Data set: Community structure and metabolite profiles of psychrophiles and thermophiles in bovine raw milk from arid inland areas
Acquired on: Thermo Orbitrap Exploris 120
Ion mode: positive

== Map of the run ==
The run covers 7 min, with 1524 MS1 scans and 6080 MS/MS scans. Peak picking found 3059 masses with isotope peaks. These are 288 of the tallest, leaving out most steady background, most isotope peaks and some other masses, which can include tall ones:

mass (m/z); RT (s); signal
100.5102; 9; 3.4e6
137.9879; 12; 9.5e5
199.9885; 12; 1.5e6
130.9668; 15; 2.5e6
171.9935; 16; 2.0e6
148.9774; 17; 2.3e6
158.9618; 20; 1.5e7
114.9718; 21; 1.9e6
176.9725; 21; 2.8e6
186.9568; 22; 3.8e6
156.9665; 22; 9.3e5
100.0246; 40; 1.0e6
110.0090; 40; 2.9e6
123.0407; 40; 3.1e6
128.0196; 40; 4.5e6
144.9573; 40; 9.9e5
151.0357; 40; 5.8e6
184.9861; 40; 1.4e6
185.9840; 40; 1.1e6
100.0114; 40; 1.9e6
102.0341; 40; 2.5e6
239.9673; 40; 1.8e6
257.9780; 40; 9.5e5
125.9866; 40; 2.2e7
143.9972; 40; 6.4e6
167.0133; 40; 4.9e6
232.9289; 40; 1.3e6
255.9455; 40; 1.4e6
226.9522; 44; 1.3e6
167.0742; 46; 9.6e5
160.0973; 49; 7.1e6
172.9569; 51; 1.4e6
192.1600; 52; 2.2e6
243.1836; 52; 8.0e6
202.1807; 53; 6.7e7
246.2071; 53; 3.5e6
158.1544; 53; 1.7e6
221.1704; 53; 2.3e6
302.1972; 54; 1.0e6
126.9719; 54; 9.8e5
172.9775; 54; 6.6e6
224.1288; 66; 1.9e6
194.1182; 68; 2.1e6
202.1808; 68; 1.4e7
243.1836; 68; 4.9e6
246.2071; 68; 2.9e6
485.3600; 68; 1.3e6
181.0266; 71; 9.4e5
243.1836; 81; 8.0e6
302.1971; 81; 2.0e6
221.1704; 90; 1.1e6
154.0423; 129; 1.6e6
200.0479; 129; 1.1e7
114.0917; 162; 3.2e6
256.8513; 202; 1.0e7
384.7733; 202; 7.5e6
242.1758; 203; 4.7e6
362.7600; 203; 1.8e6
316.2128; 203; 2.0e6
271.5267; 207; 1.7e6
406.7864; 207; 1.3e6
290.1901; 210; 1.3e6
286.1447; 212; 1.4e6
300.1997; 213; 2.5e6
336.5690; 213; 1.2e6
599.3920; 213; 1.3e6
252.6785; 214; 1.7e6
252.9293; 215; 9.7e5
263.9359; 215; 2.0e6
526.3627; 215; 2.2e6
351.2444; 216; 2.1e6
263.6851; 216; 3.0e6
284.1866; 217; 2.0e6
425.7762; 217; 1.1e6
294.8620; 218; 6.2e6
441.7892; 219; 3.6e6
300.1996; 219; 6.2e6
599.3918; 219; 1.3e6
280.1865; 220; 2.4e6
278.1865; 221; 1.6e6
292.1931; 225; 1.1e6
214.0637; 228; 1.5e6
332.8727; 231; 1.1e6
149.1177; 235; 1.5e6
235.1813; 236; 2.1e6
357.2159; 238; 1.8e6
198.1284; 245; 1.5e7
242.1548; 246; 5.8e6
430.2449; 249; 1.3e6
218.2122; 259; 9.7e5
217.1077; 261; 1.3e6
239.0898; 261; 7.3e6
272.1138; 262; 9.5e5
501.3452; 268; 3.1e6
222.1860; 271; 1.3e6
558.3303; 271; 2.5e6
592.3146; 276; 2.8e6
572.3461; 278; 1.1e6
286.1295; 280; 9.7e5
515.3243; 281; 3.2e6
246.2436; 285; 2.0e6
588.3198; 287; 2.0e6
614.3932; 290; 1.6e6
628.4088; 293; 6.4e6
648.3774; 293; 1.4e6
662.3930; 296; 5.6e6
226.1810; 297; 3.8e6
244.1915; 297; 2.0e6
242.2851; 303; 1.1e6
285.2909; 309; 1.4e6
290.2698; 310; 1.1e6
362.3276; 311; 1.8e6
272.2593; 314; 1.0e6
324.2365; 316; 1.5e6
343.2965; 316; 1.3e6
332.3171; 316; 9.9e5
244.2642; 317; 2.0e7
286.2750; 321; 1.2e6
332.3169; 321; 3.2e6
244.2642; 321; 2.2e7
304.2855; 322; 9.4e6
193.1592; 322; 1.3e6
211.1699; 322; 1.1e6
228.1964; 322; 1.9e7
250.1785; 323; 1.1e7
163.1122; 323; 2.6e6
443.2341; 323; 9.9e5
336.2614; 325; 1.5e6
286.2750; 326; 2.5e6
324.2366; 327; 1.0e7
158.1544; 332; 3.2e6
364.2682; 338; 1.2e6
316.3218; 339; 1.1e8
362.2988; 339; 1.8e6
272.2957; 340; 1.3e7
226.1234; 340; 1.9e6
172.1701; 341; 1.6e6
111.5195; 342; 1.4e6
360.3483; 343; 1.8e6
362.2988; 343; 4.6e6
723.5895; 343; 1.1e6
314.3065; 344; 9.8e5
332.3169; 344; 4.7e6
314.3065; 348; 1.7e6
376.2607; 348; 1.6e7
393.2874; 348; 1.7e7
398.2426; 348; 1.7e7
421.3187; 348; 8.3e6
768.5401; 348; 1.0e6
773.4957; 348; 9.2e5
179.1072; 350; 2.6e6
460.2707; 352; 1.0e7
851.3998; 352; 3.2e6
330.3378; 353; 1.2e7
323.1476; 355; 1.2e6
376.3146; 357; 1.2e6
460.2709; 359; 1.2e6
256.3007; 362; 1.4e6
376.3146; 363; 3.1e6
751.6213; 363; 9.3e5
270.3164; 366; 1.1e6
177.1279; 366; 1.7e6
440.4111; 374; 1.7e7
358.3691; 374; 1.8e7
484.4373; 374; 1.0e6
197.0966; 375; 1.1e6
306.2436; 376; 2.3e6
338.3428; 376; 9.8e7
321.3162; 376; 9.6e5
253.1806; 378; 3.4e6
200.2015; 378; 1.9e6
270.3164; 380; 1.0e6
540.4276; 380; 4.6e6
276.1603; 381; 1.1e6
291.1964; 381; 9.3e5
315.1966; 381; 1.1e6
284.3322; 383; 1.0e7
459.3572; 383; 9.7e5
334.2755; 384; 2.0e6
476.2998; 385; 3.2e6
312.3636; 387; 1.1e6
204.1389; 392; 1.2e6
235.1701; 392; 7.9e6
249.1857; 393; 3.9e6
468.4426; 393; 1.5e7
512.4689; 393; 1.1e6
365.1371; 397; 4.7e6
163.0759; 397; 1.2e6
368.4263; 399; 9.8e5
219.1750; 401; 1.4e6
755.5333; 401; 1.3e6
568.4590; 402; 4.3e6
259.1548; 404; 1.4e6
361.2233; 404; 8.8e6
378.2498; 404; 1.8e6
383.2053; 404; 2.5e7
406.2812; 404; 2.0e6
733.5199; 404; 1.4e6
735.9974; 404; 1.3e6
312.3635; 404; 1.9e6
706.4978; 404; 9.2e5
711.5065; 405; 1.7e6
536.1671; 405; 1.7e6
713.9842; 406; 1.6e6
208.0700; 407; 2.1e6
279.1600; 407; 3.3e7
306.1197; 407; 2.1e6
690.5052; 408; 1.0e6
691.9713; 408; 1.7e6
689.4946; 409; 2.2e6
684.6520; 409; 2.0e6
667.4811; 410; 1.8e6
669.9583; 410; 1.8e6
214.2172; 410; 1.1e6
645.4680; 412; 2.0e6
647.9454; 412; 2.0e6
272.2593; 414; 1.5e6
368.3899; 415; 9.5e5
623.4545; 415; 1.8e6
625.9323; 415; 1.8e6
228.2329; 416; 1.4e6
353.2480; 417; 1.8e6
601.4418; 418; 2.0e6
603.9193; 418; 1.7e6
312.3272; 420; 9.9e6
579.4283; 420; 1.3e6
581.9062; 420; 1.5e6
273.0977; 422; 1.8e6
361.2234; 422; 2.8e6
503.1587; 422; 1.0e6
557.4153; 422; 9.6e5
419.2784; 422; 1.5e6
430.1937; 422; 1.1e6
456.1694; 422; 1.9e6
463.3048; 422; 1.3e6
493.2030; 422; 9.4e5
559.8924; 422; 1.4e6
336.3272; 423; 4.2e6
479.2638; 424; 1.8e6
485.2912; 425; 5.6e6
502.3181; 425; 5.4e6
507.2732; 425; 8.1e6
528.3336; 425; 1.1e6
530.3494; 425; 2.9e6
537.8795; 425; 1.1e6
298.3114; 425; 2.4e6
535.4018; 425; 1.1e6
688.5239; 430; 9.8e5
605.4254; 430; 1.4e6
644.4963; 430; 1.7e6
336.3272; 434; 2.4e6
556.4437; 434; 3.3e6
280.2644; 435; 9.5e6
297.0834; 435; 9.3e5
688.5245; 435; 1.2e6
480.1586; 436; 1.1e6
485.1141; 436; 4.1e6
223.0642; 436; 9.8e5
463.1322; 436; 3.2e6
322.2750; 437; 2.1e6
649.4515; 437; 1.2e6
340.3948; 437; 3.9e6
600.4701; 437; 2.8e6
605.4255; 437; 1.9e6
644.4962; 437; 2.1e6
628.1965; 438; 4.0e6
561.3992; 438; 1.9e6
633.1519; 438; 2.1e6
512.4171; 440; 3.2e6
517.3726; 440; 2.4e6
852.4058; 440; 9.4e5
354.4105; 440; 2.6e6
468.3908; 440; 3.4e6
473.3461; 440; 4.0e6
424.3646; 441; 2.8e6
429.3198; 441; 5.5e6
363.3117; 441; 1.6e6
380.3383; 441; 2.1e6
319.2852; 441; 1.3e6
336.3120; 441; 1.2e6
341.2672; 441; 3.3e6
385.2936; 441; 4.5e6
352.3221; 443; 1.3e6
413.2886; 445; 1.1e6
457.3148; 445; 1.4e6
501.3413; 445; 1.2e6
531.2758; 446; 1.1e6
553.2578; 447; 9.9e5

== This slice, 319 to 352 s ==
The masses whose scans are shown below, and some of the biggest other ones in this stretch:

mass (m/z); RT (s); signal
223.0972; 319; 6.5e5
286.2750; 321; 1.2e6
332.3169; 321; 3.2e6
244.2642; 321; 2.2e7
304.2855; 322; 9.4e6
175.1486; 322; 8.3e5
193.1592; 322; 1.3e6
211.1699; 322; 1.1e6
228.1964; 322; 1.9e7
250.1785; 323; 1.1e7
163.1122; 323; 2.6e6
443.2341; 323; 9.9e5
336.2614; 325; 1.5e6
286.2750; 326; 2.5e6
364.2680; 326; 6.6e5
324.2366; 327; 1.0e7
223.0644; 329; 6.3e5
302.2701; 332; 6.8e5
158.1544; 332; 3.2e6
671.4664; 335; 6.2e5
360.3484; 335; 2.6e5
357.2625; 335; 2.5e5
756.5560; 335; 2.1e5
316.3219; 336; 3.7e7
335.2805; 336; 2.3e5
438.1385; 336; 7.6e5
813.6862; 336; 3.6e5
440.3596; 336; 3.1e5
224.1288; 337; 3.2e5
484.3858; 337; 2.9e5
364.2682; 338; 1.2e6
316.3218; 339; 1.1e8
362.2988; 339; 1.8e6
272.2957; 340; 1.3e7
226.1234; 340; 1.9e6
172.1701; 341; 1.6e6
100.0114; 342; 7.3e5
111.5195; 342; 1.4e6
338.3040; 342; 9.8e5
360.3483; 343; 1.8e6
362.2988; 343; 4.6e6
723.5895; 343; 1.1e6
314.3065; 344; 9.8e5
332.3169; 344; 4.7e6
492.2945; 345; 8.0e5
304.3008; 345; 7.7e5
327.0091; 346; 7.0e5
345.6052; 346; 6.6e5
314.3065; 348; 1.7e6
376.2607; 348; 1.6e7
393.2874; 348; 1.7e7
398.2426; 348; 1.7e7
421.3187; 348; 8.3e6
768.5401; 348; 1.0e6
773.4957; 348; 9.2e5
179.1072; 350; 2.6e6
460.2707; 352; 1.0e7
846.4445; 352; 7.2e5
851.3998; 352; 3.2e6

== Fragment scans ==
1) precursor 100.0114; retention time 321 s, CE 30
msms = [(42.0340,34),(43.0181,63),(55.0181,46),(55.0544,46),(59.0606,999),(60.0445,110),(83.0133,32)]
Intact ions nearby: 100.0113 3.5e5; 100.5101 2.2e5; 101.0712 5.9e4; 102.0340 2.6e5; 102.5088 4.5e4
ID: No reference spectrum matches. No formula scored well.

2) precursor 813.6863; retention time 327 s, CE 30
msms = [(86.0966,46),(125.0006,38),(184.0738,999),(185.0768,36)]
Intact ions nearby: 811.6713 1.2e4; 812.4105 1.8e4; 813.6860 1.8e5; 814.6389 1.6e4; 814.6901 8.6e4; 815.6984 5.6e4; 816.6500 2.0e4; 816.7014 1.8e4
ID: [M+H]+ of SM 42:2;O2, C47H93N2O6P (rule-based lipid annotation).
Peaks: 184.0738: C5H15NO4P+; 86.0966: C5H12N+

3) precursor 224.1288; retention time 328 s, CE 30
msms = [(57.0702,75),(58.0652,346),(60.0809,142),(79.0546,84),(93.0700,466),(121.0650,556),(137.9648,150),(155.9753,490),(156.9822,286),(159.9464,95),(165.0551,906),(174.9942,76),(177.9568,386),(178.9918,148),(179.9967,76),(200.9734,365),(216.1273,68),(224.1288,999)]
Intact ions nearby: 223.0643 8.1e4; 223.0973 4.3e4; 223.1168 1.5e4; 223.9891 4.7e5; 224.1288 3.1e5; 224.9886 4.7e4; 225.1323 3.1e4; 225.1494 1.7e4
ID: Composition C12H18NO3+; not identified further. Estimated probability 1.00.
Peaks: 224.1288: C12H18NO3+ precursor; 165.0551: C9H9O3+ loss of C3H9N; 121.0650: C8H9O+ loss of C4H9NO2; 93.0700: C7H9+ loss of C5H9NO3; 79.0546: C6H7+ loss of C6H11NO3; 60.0809: C3H10N+ loss of C9H8O3; 58.0652: C3H8N+ loss of C9H10O3; 57.0702: C4H9+ loss of C8H9NO3

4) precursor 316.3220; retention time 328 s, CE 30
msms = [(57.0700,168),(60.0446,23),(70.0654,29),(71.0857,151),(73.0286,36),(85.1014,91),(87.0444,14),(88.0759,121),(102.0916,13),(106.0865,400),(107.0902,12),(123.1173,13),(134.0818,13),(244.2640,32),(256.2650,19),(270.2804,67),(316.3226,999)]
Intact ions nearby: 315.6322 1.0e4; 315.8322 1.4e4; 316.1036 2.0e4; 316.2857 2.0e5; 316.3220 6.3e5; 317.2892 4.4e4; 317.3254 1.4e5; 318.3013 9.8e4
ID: Composition C19H42NO2+; not identified further. Estimated probability 1.00.
Peaks: 316.3226: C19H42NO2+ precursor; 270.2804: C17H36NO+ loss of C2H6O; 256.2650: C16H34NO+ loss of C3H8O; 244.2640: C15H34NO+ loss of C4H8O; 85.1014: C6H13+; 73.0286: C3H5O2+; 71.0857: C5H11+; 57.0700: C4H9+

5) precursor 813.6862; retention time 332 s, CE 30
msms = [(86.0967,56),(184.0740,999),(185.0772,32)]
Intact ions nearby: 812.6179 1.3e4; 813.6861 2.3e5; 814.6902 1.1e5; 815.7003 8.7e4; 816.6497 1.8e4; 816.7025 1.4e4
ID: Lipid: SM 42:2;O2 (C47H93N2O6P, [M+H]+).
Peaks: 184.0740: C5H15NO4P+; 86.0967: C5H12N+

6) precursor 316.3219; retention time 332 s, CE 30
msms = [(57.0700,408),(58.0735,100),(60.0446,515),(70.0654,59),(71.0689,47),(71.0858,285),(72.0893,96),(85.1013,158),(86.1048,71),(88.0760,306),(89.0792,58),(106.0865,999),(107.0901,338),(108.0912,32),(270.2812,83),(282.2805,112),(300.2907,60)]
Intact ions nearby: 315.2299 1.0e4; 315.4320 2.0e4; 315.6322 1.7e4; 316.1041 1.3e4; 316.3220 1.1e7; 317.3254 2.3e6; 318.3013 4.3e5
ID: Composition C19H42NO2+; not identified further. Estimated probability 1.00.
Peaks: 300.2907: C18H38NO2+ loss of CH4; 282.2805: C18H36NO+; 85.1013: C6H13+; 71.0858: C5H11+; 57.0700: C4H9+

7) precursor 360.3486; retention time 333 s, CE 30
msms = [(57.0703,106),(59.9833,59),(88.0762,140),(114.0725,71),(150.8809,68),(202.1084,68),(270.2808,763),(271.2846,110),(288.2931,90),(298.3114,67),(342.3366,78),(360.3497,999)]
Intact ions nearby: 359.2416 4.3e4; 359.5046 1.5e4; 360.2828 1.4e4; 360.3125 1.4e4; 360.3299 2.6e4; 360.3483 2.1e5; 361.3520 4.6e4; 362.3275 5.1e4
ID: Composition C21H46NO3+; not identified further. Estimated probability 0.97.
Possible structures for C21H46NO3 [M]+ (probability): CCCCCCCCCCCCCCC[N+](CCO)(CCO)CCO (in silico), p=0.12; something else, p=0.88
Peaks: 360.3497: C21H46NO3+ precursor; 298.3114: C19H40NO+ loss of C2H6O2; 270.2808: C17H36NO+ loss of C4H10O2; 88.0762: C4H10NO+; 57.0703: C4H9+

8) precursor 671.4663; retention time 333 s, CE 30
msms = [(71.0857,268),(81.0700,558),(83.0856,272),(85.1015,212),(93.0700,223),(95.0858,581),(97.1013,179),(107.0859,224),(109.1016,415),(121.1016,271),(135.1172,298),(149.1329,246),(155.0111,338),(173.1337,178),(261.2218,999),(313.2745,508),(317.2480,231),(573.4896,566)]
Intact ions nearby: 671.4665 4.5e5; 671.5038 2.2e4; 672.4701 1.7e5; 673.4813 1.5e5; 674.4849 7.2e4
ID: Likely formula C37H67O8P ([M+H]+, ion C37H68O8P+). Estimated probability 0.99. Likely class: Glycerophospholipids.
Peaks: 573.4896: C37H65O4+ loss of H3PO4; 317.2480: C21H33O2+; 313.2745: C19H37O3+; 261.2218: C18H29O+; 173.1337: C13H17+; 155.0111: C3H8O5P+; 149.1329: C11H17+; 135.1172: C10H15+; 121.1016: C9H13+; 109.1016: C8H13+; 107.0859: C8H11+; 97.1013: C7H13+; 95.0858: C7H11+; 93.0700: C7H9+; 85.1015: C6H13+; 83.0856: C6H11+; 81.0700: C6H9+; 71.0857: C5H11+

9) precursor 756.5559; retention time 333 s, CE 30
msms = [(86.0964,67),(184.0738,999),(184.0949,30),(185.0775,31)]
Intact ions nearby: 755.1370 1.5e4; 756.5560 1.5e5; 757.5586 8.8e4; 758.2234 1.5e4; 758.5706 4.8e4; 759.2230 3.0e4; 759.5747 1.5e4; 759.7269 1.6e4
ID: PC 34:3, C42H78NO8P, [M+H]+; phosphatidylcholine by its class-specific fragments.
Peaks: 184.0738: C5H15NO4P+; 86.0964: C5H12N+

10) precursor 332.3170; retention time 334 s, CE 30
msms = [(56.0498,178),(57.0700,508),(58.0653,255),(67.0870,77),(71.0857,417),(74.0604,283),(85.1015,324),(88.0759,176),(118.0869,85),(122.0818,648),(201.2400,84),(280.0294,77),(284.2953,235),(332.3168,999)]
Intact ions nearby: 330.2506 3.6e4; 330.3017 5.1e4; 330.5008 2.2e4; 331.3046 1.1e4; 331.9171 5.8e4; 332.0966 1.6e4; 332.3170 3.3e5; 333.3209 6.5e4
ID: Composition C19H42NO3+; not identified further. Estimated probability 0.95.
Peaks: 332.3168: C19H42NO3+ precursor; 284.2953: C18H38NO+ loss of CH4O2; 122.0818: C4H12NO3+; 118.0869: C5H12NO2+; 88.0759: C4H10NO+; 85.1015: C6H13+; 74.0604: C3H8NO+; 71.0857: C5H11+; 58.0653: C3H8N+; 57.0700: C4H9+; 56.0498: C3H6N+

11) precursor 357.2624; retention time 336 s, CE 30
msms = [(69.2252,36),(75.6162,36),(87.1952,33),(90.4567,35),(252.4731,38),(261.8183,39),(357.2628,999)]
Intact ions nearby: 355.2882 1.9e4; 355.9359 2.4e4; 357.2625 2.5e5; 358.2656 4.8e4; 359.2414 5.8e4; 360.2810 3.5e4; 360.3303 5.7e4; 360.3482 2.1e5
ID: Tentative composition C18H38NaO5+. Another ion of the same compound would help confirm this.

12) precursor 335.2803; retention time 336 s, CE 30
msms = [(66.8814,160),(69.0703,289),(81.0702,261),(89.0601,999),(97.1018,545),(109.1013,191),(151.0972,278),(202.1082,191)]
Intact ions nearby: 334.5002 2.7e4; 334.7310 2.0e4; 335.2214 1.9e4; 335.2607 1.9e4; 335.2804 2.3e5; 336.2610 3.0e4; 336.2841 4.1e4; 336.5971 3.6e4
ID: Tentative composition C18H39O5+. Estimated probability 0.85.
Possible structures for C18H38O5 [M+H]+ (probability): 2-[2-[2-(2-decoxyethoxy)ethoxy]ethoxy]ethanol, CCCCCCCCCCOCCOCCOCCOCCO, p=0.26; something else, p=0.74
Peaks: 151.0972: C6H15O4+ loss of C12H24O; 109.1013: C8H13+; 97.1018: C7H13+; 81.0702: C6H9+; 69.0703: C5H9+

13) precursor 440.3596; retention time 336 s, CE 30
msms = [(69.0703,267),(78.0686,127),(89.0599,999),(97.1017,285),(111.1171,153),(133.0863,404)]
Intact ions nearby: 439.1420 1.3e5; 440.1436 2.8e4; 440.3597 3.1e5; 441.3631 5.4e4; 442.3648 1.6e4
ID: Likely formula C22H46O7 ([M+NH4]+, ion C22H50NO7+). Estimated probability 0.88.
Possible structures for C22H46O7 [M+NH4]+ (probability): OCCCCCCCCCCCCOCCOCCOCCOCCOCCO, p=0.21; CCCCCCCCCCC(O)COCCOCCOCCOCCOCCO, p=0.05; something else, p=0.74
Peaks: 133.0863: C6H13O3+; 111.1171: C8H15+; 97.1017: C7H13+; 89.0599: C4H9O2+; 69.0703: C5H9+

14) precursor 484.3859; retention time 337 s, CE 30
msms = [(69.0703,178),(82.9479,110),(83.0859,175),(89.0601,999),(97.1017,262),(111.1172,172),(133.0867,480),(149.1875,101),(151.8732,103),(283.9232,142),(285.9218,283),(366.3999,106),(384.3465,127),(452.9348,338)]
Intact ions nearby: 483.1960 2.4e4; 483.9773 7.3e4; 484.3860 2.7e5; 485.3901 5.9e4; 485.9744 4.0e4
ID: Likely formula C24H50O8 ([M+NH4]+, ion C24H54NO8+). Estimated probability 0.71.
Peaks: 133.0867: C6H13O3+; 111.1172: C8H15+; 97.1017: C7H13+; 89.0601: C4H9O2+; 83.0859: C6H11+; 69.0703: C5H9+

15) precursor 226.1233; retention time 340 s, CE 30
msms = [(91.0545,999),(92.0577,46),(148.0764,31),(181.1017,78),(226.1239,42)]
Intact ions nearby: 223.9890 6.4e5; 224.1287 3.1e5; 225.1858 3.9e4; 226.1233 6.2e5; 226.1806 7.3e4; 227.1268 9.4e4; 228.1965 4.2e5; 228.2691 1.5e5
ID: Composition C15H16NO+; not identified further. Estimated probability 1.00.
Peaks: 226.1239: C15H16NO+ precursor; 181.1017: C14H13+ loss of CH3NO; 91.0545: C7H7+ loss of C8H9NO

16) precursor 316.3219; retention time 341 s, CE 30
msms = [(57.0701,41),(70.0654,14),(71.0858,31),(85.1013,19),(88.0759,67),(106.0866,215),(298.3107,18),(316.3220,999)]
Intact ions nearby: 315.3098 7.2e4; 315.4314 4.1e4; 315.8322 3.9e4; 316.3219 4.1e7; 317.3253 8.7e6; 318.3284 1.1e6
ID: Composition C19H42NO2+; not identified further. Estimated probability 1.00.
Peaks: 316.3220: C19H42NO2+ precursor; 298.3107: C19H40NO+ loss of H2O; 85.1013: C6H13+; 71.0858: C5H11+; 57.0701: C4H9+

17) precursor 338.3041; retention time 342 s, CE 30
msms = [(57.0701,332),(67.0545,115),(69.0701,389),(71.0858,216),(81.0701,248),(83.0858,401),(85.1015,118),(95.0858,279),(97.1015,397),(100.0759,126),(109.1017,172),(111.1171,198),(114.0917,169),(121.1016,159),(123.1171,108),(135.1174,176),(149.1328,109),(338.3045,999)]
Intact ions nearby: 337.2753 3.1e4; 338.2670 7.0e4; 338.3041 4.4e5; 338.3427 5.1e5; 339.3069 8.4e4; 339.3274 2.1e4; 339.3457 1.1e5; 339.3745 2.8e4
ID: Composition C19H41NNaO2+; not identified further. Another ion of the same compound would help confirm this. Estimated probability 0.98.
Peaks: 338.3045: C19H41NNaO2+ precursor; 149.1328: C11H17+; 135.1174: C10H15+; 123.1171: C9H15+; 121.1016: C9H13+; 114.0917: C6H12NO+; 111.1171: C8H15+; 109.1017: C8H13+; 100.0759: C5H10NO+; 97.1015: C7H13+; 95.0858: C7H11+; 85.1015: C6H13+; 83.0858: C6H11+; 81.0701: C6H9+; 71.0858: C5H11+; 69.0701: C5H9+; 67.0545: C5H7+; 57.0701: C4H9+

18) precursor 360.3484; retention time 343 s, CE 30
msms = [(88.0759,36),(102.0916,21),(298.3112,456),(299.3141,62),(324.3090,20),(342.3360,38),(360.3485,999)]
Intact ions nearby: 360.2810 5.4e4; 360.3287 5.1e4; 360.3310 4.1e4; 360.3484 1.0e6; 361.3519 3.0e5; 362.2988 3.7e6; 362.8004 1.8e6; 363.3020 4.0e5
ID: Likely formula C21H45NO3 ([M+H]+, ion C21H46NO3+). Estimated probability 0.88.
Possible structures for C21H45NO3 [M+H]+ (probability): CCCCCCCCCCCCCCCN(CCO)CCOCCO (in silico), p=0.21; something else, p=0.79
Peaks: 360.3485: C21H46NO3+ precursor; 298.3112: C19H40NO+ loss of C2H6O2; 102.0916: C5H12NO+; 88.0759: C4H10NO+

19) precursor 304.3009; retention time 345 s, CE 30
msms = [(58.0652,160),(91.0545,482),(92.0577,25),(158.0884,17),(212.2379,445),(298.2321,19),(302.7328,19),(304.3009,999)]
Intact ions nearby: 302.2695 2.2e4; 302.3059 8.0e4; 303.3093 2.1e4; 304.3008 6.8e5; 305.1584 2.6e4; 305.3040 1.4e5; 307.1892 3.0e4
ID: Composition C21H38N+; not identified further. Estimated probability 1.00. Likely class: Benzene and substituted derivatives.
Peaks: 304.3009: C21H38N+ precursor; 212.2379: C14H30N+ loss of C7H8; 91.0545: C7H7+; 58.0652: C3H8N+

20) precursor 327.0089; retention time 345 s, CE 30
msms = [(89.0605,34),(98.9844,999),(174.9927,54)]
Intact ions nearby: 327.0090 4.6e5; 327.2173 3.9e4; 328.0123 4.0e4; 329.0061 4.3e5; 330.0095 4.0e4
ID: Composition C9H19Cl3O4P+; not identified further. Estimated probability 0.98.
Possible structures for C9H18Cl3O4P [M+H]+ (probability): Tris(1-chloro-2-propyl)phosphate, CC(CCl)OP(=O)(OC(C)CCl)OC(C)CCl, p=0.28; bis(1-chloropropan-2-yl) 2-chloropropyl phosphate, CC(Cl)COP(=O)(OC(C)CCl)OC(C)CCl, p=0.05; Tris(2-chloropropyl) phosphate, CC(Cl)COP(=O)(OCC(C)Cl)OCC(C)Cl, p=0.04; something else, p=0.63

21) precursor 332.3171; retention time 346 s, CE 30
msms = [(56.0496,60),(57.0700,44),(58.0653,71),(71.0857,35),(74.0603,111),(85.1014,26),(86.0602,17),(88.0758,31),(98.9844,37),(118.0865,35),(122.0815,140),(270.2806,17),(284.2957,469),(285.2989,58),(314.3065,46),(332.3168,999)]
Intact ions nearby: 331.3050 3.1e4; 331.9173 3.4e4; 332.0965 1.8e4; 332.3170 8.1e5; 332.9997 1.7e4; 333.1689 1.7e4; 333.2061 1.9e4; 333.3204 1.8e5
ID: Composition C19H42NO3+; not identified further. Estimated probability 0.97. Likely class: Organonitrogen compounds.
Peaks: 332.3168: C19H42NO3+ precursor; 314.3065: C19H40NO2+ loss of H2O; 284.2957: C18H38NO+ loss of CH4O2; 122.0815: C4H12NO3+; 118.0865: C5H12NO2+; 88.0758: C4H10NO+; 85.1014: C6H13+; 74.0603: C3H8NO+; 71.0857: C5H11+; 58.0653: C3H8N+; 57.0700: C4H9+; 56.0496: C3H6N+

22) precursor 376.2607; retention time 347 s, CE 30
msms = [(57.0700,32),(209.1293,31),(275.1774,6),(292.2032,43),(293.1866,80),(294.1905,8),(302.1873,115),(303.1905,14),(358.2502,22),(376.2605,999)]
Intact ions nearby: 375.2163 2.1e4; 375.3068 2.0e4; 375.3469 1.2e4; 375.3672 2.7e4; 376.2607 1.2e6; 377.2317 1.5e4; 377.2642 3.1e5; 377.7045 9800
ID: Composition C21H34N3O3+; not identified further. Estimated probability 0.93.
Peaks: 376.2605: C21H34N3O3+ precursor; 358.2502: C21H32N3O2+ loss of H2O; 302.1873: C17H24N3O2+ loss of C4H10O; 293.1866: C16H25N2O3+ loss of C5H9N; 292.2032: C16H26N3O2+ loss of C5H8O; 209.1293: C11H17N2O2+ loss of C10H17NO; 57.0700: C4H9+

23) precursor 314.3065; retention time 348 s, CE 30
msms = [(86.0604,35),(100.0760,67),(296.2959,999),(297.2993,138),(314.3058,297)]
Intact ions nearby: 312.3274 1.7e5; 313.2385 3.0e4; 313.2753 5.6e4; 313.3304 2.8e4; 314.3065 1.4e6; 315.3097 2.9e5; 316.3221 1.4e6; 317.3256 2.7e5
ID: Likely formula C19H39NO2 ([M+H]+, ion C19H40NO2+). Estimated probability 0.90.
Peaks: 314.3058: C19H40NO2+ precursor; 296.2959: C19H38NO+ loss of H2O; 100.0760: C5H10NO+

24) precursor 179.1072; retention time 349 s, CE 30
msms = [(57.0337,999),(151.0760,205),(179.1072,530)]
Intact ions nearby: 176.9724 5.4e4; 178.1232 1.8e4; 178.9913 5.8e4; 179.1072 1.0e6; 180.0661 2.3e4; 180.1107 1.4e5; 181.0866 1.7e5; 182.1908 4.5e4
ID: Likely formula C11H14O2 ([M+H]+, ion C11H15O2+). Estimated probability 0.97.
Possible structures for C11H14O2 [M+H]+ (probability): 1-(4-ethoxyphenyl)propan-1-one, CCOc1ccc(C(=O)CC)cc1, p=0.19; 5-phenylvaleric acid, O=C(O)CCCCc1ccccc1, p=0.05; something else, p=0.76
Peaks: 179.1072: C11H15O2+ precursor; 151.0760: C9H11O2+ loss of C2H4; 57.0337: C3H5O+ loss of C8H10O

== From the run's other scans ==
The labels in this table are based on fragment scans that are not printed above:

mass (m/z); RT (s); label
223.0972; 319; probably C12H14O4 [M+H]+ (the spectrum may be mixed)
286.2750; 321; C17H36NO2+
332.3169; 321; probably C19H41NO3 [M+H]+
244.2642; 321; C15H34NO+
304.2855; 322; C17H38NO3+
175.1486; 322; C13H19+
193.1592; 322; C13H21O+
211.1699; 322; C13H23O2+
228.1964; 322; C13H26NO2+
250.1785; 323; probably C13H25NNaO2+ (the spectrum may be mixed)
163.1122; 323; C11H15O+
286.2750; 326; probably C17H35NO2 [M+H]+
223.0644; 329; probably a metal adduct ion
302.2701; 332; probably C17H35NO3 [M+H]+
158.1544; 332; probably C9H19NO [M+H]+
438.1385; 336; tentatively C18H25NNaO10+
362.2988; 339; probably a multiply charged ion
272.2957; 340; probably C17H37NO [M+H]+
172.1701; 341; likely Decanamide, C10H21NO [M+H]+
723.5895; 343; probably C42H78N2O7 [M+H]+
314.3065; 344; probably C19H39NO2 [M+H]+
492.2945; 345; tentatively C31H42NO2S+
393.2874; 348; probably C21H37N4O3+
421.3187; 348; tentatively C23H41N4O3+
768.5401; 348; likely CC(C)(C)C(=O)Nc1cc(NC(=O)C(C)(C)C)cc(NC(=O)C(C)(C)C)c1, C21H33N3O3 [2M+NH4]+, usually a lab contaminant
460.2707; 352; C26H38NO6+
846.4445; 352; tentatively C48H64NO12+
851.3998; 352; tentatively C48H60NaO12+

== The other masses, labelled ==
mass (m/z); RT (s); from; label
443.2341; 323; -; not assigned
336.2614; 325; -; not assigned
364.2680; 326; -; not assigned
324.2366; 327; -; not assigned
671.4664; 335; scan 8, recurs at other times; probably C37H67O8P [M+H]+ (perhaps background, or a peak's tail)
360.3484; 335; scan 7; C21H46NO3+
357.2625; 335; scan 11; tentatively C18H38NaO5+
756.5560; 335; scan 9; PC 34:3, C42H78NO8P [M+H]+
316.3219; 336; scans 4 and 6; C19H42NO2+
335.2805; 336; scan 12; tentatively C18H39O5+
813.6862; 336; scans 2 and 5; SM 42:2;O2, C47H93N2O6P [M+H]+
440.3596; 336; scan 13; probably C22H46O7 [M+NH4]+
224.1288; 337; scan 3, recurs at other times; C12H18NO3+ (perhaps background, or a peak's tail)
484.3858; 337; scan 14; probably C24H50O8 [M+NH4]+
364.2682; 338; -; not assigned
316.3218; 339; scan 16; C19H42NO2+
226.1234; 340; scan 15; C15H16NO+
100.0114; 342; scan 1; not assigned
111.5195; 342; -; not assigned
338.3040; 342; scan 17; probably C19H41NNaO2+
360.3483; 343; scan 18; probably C21H45NO3 [M+H]+
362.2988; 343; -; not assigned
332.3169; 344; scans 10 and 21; C19H42NO3+
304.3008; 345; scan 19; C21H38N+
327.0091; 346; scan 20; C9H19Cl3O4P+
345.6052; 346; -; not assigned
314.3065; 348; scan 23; probably C19H39NO2 [M+H]+
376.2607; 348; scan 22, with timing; probably [M+H]+ of the molecule that gives 768.5401 (C21H33N3O3), usually a lab contaminant
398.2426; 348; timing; probably [M+Na]+ of the molecule that gives 393.2874 (C21H33N3O3)
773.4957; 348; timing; probably [2M+Na]+ of the molecule that gives 768.5401 (C21H33N3O3), usually a lab contaminant
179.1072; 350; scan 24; probably C11H14O2 [M+H]+

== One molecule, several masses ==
- At 348 s, 3 masses probably come from one molecule, likely CC(C)(C)C(=O)Nc1cc(NC(=O)C(C)(C)C)cc(NC(=O)C(C)(C)C)c1 (C21H33N3O3), usually a lab contaminant: 768.5401 [2M+NH4]+, 376.2607 [M+H]+ and 773.4957 [2M+Na]+.
- At 348 s, 2 masses probably come from one molecule, C21H33N3O3: 393.2874 [M+NH4]+ and 398.2426 [M+Na]+.